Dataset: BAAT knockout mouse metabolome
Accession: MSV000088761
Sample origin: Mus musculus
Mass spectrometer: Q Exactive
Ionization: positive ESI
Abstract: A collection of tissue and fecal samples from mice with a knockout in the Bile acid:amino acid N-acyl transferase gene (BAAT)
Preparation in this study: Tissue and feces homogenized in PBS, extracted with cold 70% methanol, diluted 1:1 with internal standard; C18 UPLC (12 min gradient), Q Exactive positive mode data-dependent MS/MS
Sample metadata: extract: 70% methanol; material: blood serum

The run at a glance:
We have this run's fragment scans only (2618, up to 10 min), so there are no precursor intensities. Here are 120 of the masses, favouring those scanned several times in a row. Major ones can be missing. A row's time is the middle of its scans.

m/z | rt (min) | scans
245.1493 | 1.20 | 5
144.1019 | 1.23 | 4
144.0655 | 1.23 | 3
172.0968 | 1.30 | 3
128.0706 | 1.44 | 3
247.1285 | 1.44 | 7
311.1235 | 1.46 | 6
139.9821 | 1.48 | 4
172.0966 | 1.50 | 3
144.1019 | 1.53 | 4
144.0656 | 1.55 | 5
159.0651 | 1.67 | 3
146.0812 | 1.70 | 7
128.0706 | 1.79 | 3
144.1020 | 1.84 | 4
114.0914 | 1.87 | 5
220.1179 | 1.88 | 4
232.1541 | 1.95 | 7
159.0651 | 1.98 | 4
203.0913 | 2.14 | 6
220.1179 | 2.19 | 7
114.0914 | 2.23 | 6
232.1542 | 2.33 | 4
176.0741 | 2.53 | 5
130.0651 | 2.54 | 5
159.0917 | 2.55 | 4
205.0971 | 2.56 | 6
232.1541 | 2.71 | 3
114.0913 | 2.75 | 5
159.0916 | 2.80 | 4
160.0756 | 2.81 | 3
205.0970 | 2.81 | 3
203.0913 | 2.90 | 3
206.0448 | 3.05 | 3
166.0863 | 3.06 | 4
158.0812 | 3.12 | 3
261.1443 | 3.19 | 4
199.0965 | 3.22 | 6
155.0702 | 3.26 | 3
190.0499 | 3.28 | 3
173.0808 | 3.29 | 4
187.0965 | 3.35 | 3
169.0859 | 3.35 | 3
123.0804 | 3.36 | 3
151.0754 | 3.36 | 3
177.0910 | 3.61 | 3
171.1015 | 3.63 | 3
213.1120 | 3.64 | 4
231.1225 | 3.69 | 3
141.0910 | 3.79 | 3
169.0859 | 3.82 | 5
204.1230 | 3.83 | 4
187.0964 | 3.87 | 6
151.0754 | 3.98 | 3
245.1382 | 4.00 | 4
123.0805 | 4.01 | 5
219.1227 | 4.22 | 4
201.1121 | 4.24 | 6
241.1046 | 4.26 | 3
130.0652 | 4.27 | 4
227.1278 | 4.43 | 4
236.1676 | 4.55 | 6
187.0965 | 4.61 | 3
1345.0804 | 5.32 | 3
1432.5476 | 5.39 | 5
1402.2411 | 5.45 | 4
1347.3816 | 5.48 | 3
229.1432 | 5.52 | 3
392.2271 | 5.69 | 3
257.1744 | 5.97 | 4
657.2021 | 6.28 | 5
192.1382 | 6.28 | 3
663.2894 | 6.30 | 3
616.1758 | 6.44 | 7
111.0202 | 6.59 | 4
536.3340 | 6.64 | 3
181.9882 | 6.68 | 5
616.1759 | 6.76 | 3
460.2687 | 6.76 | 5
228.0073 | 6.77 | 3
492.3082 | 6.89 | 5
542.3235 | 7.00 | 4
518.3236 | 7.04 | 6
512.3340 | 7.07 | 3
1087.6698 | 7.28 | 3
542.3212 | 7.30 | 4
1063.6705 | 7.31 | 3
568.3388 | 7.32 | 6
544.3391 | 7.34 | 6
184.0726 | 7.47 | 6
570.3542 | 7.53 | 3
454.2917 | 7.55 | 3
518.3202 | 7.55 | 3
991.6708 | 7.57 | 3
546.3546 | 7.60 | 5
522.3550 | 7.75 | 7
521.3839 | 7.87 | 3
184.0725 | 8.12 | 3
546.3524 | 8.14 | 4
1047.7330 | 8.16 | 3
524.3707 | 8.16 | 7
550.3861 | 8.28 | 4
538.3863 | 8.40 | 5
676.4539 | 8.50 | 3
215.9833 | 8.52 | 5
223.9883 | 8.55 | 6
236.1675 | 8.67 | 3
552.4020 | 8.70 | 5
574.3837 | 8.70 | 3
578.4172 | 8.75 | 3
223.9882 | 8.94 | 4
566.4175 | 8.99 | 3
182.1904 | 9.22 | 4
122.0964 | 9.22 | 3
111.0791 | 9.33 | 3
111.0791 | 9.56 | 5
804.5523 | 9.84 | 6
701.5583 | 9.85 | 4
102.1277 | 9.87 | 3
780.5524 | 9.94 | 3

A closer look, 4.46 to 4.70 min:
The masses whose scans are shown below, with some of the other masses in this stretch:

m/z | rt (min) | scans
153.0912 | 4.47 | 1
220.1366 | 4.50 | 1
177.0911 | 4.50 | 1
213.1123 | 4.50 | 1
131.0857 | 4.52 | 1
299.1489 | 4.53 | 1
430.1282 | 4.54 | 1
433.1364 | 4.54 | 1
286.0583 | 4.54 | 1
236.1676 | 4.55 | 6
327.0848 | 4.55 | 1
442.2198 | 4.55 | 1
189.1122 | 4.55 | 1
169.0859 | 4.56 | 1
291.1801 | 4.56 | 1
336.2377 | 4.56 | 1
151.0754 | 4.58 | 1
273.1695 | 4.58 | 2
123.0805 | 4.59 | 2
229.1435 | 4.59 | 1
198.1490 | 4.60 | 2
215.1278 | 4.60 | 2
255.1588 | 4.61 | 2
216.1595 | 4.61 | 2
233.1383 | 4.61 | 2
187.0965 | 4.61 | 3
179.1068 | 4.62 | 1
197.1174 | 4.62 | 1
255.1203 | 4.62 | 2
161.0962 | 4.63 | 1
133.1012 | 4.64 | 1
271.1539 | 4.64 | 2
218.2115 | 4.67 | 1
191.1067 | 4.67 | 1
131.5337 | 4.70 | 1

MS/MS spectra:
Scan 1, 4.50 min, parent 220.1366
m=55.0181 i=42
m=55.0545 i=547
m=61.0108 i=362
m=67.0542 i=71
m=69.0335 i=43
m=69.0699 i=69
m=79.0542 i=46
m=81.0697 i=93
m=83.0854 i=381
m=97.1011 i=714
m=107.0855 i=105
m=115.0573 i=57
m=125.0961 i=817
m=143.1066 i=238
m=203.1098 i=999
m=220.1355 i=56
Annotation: Composition C10H22NO2S+; not identified further.
Peak formulas, by exact mass:
55.0181 = C3H3O+
55.0545 = C4H7+
61.0108 = C2H5S+
67.0542 = C5H7+
69.0335 = C4H5O+
69.0699 = C5H9+
79.0542 = C6H7+
81.0697 = C6H9+
83.0854 = C6H11+
97.1011 = C7H13+
107.0855 = C8H11+
115.0573 = C6H11S+
125.0961 = C8H13O+
143.1066 = C8H15O2+ loss of C2H7NS
203.1098 = C10H19O2S+ loss of NH3
220.1355 = C10H22NO2S+ precursor

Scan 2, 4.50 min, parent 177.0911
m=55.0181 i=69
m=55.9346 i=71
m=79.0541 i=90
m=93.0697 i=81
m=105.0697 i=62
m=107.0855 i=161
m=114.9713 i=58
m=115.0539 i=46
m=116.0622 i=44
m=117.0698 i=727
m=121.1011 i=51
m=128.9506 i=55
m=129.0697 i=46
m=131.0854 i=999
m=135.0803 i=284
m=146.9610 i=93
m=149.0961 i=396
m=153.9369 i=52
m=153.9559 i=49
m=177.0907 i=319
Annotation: Composition C11H13O2+; not identified further.
Peak formulas, by exact mass:
55.0181 = C3H3O+
79.0541 = C6H7+ loss of C5H6O2
93.0697 = C7H9+ loss of C4H4O2
105.0697 = C8H9+ loss of C3H4O2
107.0855 = C8H11+ loss of C3H2O2
115.0539 = C9H7+ loss of C2H6O2
117.0698 = C9H9+ loss of C2H4O2
121.1011 = C9H13+ loss of C2O2
129.0697 = C10H9+ loss of CH4O2
131.0854 = C10H11+ loss of CH2O2
135.0803 = C9H11O+ loss of C2H2O
149.0961 = C10H13O+ loss of CO
177.0907 = C11H13O2+ precursor

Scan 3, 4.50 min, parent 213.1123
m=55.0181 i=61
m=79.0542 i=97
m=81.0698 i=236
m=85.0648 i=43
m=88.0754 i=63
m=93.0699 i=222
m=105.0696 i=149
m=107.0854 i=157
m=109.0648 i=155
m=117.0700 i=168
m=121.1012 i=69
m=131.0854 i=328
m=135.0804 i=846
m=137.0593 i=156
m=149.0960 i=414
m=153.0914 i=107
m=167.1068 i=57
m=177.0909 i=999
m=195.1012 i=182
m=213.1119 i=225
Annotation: Composition C11H17O4+; not identified further.
Peak formulas, by exact mass:
55.0181 = C3H3O+
79.0542 = C6H7+
81.0698 = C6H9+
85.0648 = C5H9O+
93.0699 = C7H9+
105.0696 = C8H9+
107.0854 = C8H11+
109.0648 = C7H9O+
117.0700 = C9H9+
121.1012 = C9H13+ loss of C2H4O4
131.0854 = C10H11+
135.0804 = C9H11O+ loss of C2H6O3
137.0593 = C8H9O2+ loss of C3H8O2
149.0960 = C10H13O+ loss of CH2O2 + H2O
153.0914 = C9H13O2+ loss of C2H4O2
167.1068 = C10H15O2+ loss of CH2O2
177.0909 = C11H13O2+ loss of 2 H2O
195.1012 = C11H15O3+ loss of H2O
213.1119 = C11H17O4+ precursor

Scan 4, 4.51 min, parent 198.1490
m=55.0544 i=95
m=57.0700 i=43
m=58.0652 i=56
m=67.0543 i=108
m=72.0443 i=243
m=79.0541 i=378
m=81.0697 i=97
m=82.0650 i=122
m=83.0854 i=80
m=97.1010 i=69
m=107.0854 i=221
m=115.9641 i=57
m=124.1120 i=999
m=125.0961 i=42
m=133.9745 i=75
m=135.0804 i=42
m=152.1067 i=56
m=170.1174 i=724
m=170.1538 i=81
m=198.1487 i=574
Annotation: Composition C11H20NO2+; not identified further.
Peak formulas, by exact mass:
55.0544 = C4H7+
57.0700 = C4H9+
58.0652 = C3H8N+
67.0543 = C5H7+
72.0443 = C3H6NO+
79.0541 = C6H7+
81.0697 = C6H9+
82.0650 = C5H8N+
83.0854 = C6H11+
97.1010 = C7H13+
107.0854 = C8H11+ loss of C3H9NO2
124.1120 = C8H14N+ loss of C3H6O2
125.0961 = C8H13O+ loss of C3H7NO
135.0804 = C9H11O+
152.1067 = C9H14NO+ loss of C2H6O
170.1174 = C9H16NO2+ loss of C2H4
170.1538 = C10H20NO+ loss of CO
198.1487 = C11H20NO2+ precursor

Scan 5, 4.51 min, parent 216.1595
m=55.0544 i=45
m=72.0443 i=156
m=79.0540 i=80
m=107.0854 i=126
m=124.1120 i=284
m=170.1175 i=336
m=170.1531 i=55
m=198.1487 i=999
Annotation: C11H22NO3+; most likely C11H21NO3 as [M+H]+. No structure assigned.
Peak formulas, by exact mass:
55.0544 = C4H7+
72.0443 = C3H6NO+
79.0540 = C6H7+
107.0854 = C8H11+
124.1120 = C8H14N+ loss of C3H8O3
170.1175 = C9H16NO2+ loss of C2H6O
170.1531 = C10H20NO+ loss of CH2O2
198.1487 = C11H20NO2+ loss of H2O
Structure candidates for C11H21NO3 [M+H]+, most likely first:
9-(ethylamino)-9-oxononanoic acid, CCNC(=O)CCCCCCCC(=O)O (in silico), p=0.08
CN(C)C(=O)CCCCCCCC(=O)O (in silico), p=0.04
something else, p=0.88

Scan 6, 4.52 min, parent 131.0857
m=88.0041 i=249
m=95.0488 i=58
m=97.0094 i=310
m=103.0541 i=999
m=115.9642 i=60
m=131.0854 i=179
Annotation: Tentative composition C10H11+. Another ion of the same compound would help confirm this.
Peak formulas, by exact mass:
103.0541 = C8H7+ loss of C2H4
131.0854 = C10H11+ precursor

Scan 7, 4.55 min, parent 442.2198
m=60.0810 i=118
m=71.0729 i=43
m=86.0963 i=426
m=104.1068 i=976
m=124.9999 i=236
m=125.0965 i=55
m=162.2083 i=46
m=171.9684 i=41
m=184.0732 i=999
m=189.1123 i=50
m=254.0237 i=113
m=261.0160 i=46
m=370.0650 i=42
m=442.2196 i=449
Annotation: C18H37NO9P+; most likely C18H36NO9P as [M+H]+. No structure assigned. Likely class: Glycerophospholipids.
Peak formulas, by exact mass:
60.0810 = C3H10N+
86.0963 = C5H12N+
104.1068 = C5H14NO+
124.9999 = C2H6O4P+
125.0965 = C8H13O+
184.0732 = C5H15NO4P+
189.1123 = C9H17O4+
442.2196 = C18H37NO9P+ precursor

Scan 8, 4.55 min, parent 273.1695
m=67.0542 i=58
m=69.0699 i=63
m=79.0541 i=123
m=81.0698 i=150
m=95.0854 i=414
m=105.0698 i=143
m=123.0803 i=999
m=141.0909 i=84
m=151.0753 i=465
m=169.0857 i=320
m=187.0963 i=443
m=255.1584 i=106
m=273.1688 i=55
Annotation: Composition C14H25O5+; not identified further.
Peak formulas, by exact mass:
67.0542 = C5H7+
69.0699 = C5H9+
79.0541 = C6H7+
81.0698 = C6H9+
95.0854 = C7H11+
105.0698 = C8H9+
123.0803 = C8H11O+
141.0909 = C8H13O2+
169.0857 = C9H13O3+
187.0963 = C9H15O4+ loss of C5H10O
255.1584 = C14H23O4+ loss of H2O
273.1688 = C14H25O5+ precursor

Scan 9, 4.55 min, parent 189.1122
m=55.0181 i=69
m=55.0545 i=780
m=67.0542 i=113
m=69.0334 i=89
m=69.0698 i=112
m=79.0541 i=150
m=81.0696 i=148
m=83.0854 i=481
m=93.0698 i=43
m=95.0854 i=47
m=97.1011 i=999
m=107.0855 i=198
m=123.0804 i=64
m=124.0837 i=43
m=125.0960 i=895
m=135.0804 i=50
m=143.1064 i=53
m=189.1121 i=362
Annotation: C9H17O4+; most likely C9H16O4 as [M+H]+. No structure assigned. Likely class: Fatty Acyls.
Peak formulas, by exact mass:
55.0181 = C3H3O+
55.0545 = C4H7+
67.0542 = C5H7+
69.0334 = C4H5O+
69.0698 = C5H9+
79.0541 = C6H7+
81.0696 = C6H9+
83.0854 = C6H11+
93.0698 = C7H9+
95.0854 = C7H11+ loss of C2H6O4
97.1011 = C7H13+ loss of C2H4O4
107.0855 = C8H11+
123.0804 = C8H11O+
125.0960 = C8H13O+ loss of CH2O2 + H2O
135.0804 = C9H11O+ loss of 3 H2O
143.1064 = C8H15O2+ loss of CH2O2
189.1121 = C9H17O4+ precursor
Structure candidates for C9H16O4 [M+H]+, most likely first:
Azelaic acid, O=C(O)CCCCCCCC(=O)O, p=0.25
3-ethylheptanedioic acid, CCC(CCCC(=O)O)CC(=O)O, p=0.03
3,4-dimethylheptanedioic acid, CC(CCC(=O)O)C(C)CC(=O)O, p=0.03
something else, p=0.69

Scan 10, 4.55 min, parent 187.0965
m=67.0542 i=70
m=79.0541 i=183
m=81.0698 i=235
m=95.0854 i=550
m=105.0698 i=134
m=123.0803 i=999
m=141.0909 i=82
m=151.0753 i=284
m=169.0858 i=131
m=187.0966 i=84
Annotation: Composition C9H15O4+; not identified further.
Peak formulas, by exact mass:
67.0542 = C5H7+
79.0541 = C6H7+
81.0698 = C6H9+
95.0854 = C7H11+ loss of C2H4O4
105.0698 = C8H9+
123.0803 = C8H11O+ loss of CH2O2 + H2O
141.0909 = C8H13O2+ loss of CH2O2
151.0753 = C9H11O2+ loss of 2 H2O
169.0858 = C9H13O3+ loss of H2O
187.0966 = C9H15O4+ precursor

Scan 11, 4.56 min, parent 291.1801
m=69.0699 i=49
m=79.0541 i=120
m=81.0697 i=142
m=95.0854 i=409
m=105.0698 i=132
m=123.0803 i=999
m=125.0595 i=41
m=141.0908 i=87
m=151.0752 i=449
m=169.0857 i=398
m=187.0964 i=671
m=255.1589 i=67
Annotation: C14H27O6+; most likely C14H26O6 as [M+H]+. No structure assigned.
Peak formulas, by exact mass:
69.0699 = C5H9+
79.0541 = C6H7+
81.0697 = C6H9+
95.0854 = C7H11+
105.0698 = C8H9+
123.0803 = C8H11O+
125.0595 = C7H9O2+
141.0908 = C8H13O2+
151.0752 = C9H11O2+
187.0964 = C9H15O4+
255.1589 = C14H23O4+ loss of 2 H2O

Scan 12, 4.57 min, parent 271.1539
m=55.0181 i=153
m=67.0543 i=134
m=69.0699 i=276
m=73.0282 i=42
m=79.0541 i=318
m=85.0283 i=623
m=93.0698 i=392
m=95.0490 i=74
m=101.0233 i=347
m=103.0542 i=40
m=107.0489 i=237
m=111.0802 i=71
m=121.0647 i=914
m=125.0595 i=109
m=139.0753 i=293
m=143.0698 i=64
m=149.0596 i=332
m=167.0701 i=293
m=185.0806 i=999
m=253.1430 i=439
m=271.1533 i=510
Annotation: Tentative composition C14H23O5+.
Peak formulas, by exact mass:
55.0181 = C3H3O+
67.0543 = C5H7+
69.0699 = C5H9+
73.0282 = C3H5O2+
79.0541 = C6H7+
85.0283 = C4H5O2+
93.0698 = C7H9+
95.0490 = C6H7O+
101.0233 = C4H5O3+
103.0542 = C8H7+
107.0489 = C7H7O+
111.0802 = C7H11O+
121.0647 = C8H9O+
125.0595 = C7H9O2+
139.0753 = C8H11O2+
143.0698 = C7H11O3+
149.0596 = C9H9O2+
167.0701 = C9H11O3+
185.0806 = C9H13O4+ loss of C5H10O
253.1430 = C14H21O4+ loss of H2O
271.1533 = C14H23O5+ precursor

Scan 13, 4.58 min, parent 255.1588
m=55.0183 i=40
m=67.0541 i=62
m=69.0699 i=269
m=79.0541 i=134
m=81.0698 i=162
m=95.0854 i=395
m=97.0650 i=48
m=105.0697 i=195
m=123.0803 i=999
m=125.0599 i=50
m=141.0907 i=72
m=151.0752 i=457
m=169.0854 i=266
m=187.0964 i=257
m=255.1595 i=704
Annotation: Elutes with scan 11, and the two masses fit one molecule, C14H26O6, as [M+H]+ there and [M+H-2H2O]+ here. So this ion is probably C14H23O4+.
Peak formulas, by exact mass:
55.0183 = C3H3O+
67.0541 = C5H7+
69.0699 = C5H9+
79.0541 = C6H7+
81.0698 = C6H9+
95.0854 = C7H11+
97.0650 = C6H9O+
105.0697 = C8H9+
123.0803 = C8H11O+
125.0599 = C7H9O2+
141.0907 = C8H13O2+
151.0752 = C9H11O2+
169.0854 = C9H13O3+ loss of C5H10O
187.0964 = C9H15O4+ loss of C5H8
255.1595 = C14H23O4+ precursor

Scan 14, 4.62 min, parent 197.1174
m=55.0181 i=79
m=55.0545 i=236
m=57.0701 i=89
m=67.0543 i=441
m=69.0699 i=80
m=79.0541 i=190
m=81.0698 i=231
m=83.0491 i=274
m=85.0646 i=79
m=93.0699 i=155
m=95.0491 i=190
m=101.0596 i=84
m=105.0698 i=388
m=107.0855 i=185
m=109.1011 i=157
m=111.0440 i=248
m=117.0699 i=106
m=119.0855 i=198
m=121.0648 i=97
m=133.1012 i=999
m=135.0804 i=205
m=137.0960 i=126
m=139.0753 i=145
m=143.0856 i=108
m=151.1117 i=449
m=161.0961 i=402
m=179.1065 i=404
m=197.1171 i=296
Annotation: Composition C11H17O3+; not identified further.
Peak formulas, by exact mass:
55.0181 = C3H3O+
55.0545 = C4H7+
57.0701 = C4H9+
67.0543 = C5H7+
69.0699 = C5H9+
79.0541 = C6H7+
81.0698 = C6H9+
83.0491 = C5H7O+
85.0646 = C5H9O+
93.0699 = C7H9+
95.0491 = C6H7O+
101.0596 = C5H9O2+ loss of C6H8O
105.0698 = C8H9+ loss of C3H8O3
107.0855 = C8H11+ loss of C3H6O3
109.1011 = C8H13+ loss of C3H4O3
111.0440 = C6H7O2+ loss of C5H10O
117.0699 = C9H9+
119.0855 = C9H11+ loss of C2H6O3
121.0648 = C8H9O+ loss of C3H8O2
133.1012 = C10H13+ loss of CH2O2 + H2O
135.0804 = C9H11O+ loss of C2H6O2
137.0960 = C9H13O+ loss of C2H4O2
139.0753 = C8H11O2+ loss of C3H6O
143.0856 = C11H11+ loss of 3 H2O
151.1117 = C10H15O+ loss of CH2O2
161.0961 = C11H13O+ loss of 2 H2O
179.1065 = C11H15O2+ loss of H2O
197.1171 = C11H17O3+ precursor

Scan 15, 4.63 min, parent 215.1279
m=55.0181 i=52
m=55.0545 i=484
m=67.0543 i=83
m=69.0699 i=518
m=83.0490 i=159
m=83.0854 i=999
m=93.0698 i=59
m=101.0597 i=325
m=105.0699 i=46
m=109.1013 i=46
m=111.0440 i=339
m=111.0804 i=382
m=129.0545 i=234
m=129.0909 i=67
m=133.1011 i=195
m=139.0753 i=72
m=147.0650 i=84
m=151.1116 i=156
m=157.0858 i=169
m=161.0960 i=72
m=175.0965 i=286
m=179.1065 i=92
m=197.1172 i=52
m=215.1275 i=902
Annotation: Composition C11H19O4+; not identified further.
Peak formulas, by exact mass:
55.0181 = C3H3O+
55.0545 = C4H7+
67.0543 = C5H7+
69.0699 = C5H9+
83.0490 = C5H7O+
83.0854 = C6H11+
93.0698 = C7H9+
101.0597 = C5H9O2+
105.0699 = C8H9+
109.1013 = C8H13+
111.0440 = C6H7O2+
111.0804 = C7H11O+
129.0545 = C6H9O3+ loss of C5H10O
129.0909 = C7H13O2+ loss of C4H6O2
133.1011 = C10H13+
139.0753 = C8H11O2+ loss of C3H8O2
147.0650 = C6H11O4+ loss of C5H8
151.1116 = C10H15O+ loss of CH2O2 + H2O
157.0858 = C8H13O3+ loss of C3H6O
161.0960 = C11H13O+ loss of 3 H2O
175.0965 = C8H15O4+ loss of C3H4
179.1065 = C11H15O2+ loss of 2 H2O
197.1172 = C11H17O3+ loss of H2O
215.1275 = C11H19O4+ precursor

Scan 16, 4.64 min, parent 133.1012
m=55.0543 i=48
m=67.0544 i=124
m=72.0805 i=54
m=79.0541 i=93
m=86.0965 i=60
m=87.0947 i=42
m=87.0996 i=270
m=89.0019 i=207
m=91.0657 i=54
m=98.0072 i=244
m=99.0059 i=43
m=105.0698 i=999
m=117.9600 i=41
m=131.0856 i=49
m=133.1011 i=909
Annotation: Composition C10H13+; not identified further.
Peak formulas, by exact mass:
55.0543 = C4H7+ loss of C6H6
67.0544 = C5H7+ loss of C5H6
79.0541 = C6H7+ loss of C4H6
105.0698 = C8H9+ loss of C2H4
133.1011 = C10H13+ precursor

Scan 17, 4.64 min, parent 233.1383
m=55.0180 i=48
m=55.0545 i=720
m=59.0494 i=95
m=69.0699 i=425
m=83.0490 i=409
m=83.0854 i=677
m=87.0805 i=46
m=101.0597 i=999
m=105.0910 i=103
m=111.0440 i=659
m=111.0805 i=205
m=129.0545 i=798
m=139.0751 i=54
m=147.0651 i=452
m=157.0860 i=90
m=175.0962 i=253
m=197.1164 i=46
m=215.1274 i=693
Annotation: C11H21O5+; most likely C11H20O5 as [M+H]+. No structure assigned.
Peak formulas, by exact mass:
55.0180 = C3H3O+
55.0545 = C4H7+
59.0494 = C3H7O+
69.0699 = C5H9+
83.0490 = C5H7O+
83.0854 = C6H11+
87.0805 = C5H11O+
101.0597 = C5H9O2+
105.0910 = C5H13O2+
111.0440 = C6H7O2+
111.0805 = C7H11O+
129.0545 = C6H9O3+
139.0751 = C8H11O2+
147.0651 = C6H11O4+ loss of C5H10O
157.0860 = C8H13O3+ loss of C3H8O2
175.0962 = C8H15O4+ loss of C3H6O
197.1164 = C11H17O3+ loss of 2 H2O
215.1274 = C11H19O4+ loss of H2O
Structure candidates for C11H20O5 [M+H]+, most likely first:
neopentyl glycol adipate, CC(C)(CO)COC(=O)CCCCC(=O)O, p=0.50
6-(3-hydroxypentoxy)-6-oxohexanoic acid, CCC(O)CCOC(=O)CCCCC(=O)O, p=0.04
something else, p=0.46

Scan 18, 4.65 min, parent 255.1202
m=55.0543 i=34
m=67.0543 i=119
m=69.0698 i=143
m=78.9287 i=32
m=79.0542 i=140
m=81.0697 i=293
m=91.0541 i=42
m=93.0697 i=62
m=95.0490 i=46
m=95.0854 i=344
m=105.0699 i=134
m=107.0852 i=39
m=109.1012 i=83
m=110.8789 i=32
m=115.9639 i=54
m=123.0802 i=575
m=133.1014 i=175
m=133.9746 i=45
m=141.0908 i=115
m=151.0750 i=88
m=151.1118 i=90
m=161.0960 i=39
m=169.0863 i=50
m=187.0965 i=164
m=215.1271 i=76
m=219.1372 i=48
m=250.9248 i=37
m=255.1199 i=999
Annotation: Elutes with scan 17, and together they fit one molecule, C11H20O5, as [M+H]+ there and [M+Na]+ here. Tentatively 8-(3-hydroxypropoxy)-8-oxooctanoic acid, O=C(O)CCCCCCC(=O)OCCCO or a related isomer (C11H20O5, [M+Na]+). Another ion of the same compound would help confirm this.
Peak formulas, by exact mass:
55.0543 = C4H7+
67.0543 = C5H7+
69.0698 = C5H9+
79.0542 = C6H7+
81.0697 = C6H9+
91.0541 = C7H7+
93.0697 = C7H9+
95.0490 = C6H7O+
95.0854 = C7H11+
105.0699 = C8H9+
107.0852 = C8H11+
109.1012 = C8H13+
123.0802 = C8H11O+
133.1014 = C10H13+
141.0908 = C8H13O2+
151.0750 = C9H11O2+
151.1118 = C10H15O+
161.0960 = C11H13O+
169.0863 = C9H13O3+
187.0965 = C9H15O4+ loss of C2H5NaO
215.1271 = C11H19O4+ loss of HNaO
255.1199 = C11H20NaO5+ precursor

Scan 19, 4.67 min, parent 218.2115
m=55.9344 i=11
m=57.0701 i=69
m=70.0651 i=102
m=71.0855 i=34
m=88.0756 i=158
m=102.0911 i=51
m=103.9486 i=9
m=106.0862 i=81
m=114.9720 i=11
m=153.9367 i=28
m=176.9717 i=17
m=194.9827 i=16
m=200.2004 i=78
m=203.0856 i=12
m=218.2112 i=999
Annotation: [M+H]+ of C12H27NO2; best candidate, uncertain: 2-[2-hydroxyethyl(octyl)amino]ethanol, CCCCCCCCN(CCO)CCO.
Peak formulas, by exact mass:
57.0701 = C4H9+
70.0651 = C4H8N+
71.0855 = C5H11+
88.0756 = C4H10NO+
102.0911 = C5H12NO+
106.0862 = C4H12NO2+
200.2004 = C12H26NO+ loss of H2O
218.2112 = C12H28NO2+ precursor
Structure candidates, most likely first:
2-[2-hydroxyethyl(octyl)amino]ethanol, CCCCCCCCN(CCO)CCO as [M+H]+, p=0.59
Dodecanoic acid, CCCCCCCCCCCC(=O)O as [M+NH4]+, p=0.07
something else, p=0.34

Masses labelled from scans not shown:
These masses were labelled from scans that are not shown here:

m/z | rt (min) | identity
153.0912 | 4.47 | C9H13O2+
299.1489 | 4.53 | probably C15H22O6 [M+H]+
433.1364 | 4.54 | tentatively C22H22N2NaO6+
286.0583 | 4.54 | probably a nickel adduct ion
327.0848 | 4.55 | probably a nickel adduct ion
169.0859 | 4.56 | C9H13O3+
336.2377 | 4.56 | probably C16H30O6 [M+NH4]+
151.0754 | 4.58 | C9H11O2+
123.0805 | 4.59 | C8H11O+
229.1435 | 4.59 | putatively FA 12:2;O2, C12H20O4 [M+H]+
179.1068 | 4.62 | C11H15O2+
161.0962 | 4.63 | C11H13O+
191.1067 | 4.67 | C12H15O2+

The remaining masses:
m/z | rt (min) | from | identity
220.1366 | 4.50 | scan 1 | C10H22NO2S+
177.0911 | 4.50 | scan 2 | C11H13O2+
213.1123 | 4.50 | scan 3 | C11H17O4+
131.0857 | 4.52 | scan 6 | tentatively C10H11+
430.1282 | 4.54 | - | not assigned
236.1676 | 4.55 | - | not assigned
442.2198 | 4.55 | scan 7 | probably C18H36NO9P [M+H]+
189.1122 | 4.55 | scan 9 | probably C9H16O4 [M+H]+
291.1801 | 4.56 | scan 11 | probably C14H26O6 [M+H]+
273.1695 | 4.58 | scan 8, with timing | probably [M+H-H2O]+ of the molecule that gives 291.1801 (C14H26O6)
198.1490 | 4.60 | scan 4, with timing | probably [M+H-H2O]+ of the molecule that gives 216.1595 (C11H21NO3)
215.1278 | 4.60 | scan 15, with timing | probably [M+H-H2O]+ of the molecule that gives 255.1203 (tentatively 8-(3-hydroxypropoxy)-8-oxooctanoic acid or an isomer)
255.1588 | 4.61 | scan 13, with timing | probably [M+H-2H2O]+ of the molecule that gives 291.1801 (C14H26O6)
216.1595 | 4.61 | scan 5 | probably C11H21NO3 [M+H]+
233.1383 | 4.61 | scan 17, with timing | probably [M+H]+ of the molecule that gives 255.1203 (tentatively 8-(3-hydroxypropoxy)-8-oxooctanoic acid or an isomer)
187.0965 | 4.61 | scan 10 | C9H15O4+
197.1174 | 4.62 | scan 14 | C11H17O3+
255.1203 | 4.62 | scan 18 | tentatively 8-(3-hydroxypropoxy)-8-oxooctanoic acid or an isomer, C11H20O5 [M+Na]+
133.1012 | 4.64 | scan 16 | C10H13+
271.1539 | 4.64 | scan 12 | tentatively C14H23O5+
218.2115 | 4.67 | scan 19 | tentatively 2-[2-hydroxyethyl(octyl)amino]ethanol, C12H27NO2 [M+H]+, usually a lab contaminant
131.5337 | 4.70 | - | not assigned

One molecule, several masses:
- At 4.56 min, 3 masses probably come from one molecule, C14H26O6: 291.1801 [M+H]+, 273.1695 [M+H-H2O]+ and 255.1588 [M+H-2H2O]+.
- At 4.61 min, 2 masses probably come from one molecule, C11H21NO3: 216.1595 [M+H]+ and 198.1490 [M+H-H2O]+.
- At 4.62 min, 3 masses probably come from one molecule, tentatively 8-(3-hydroxypropoxy)-8-oxooctanoic acid or an isomer (C11H20O5): 255.1203 [M+Na]+, 233.1383 [M+H]+ and 215.1278 [M+H-H2O]+.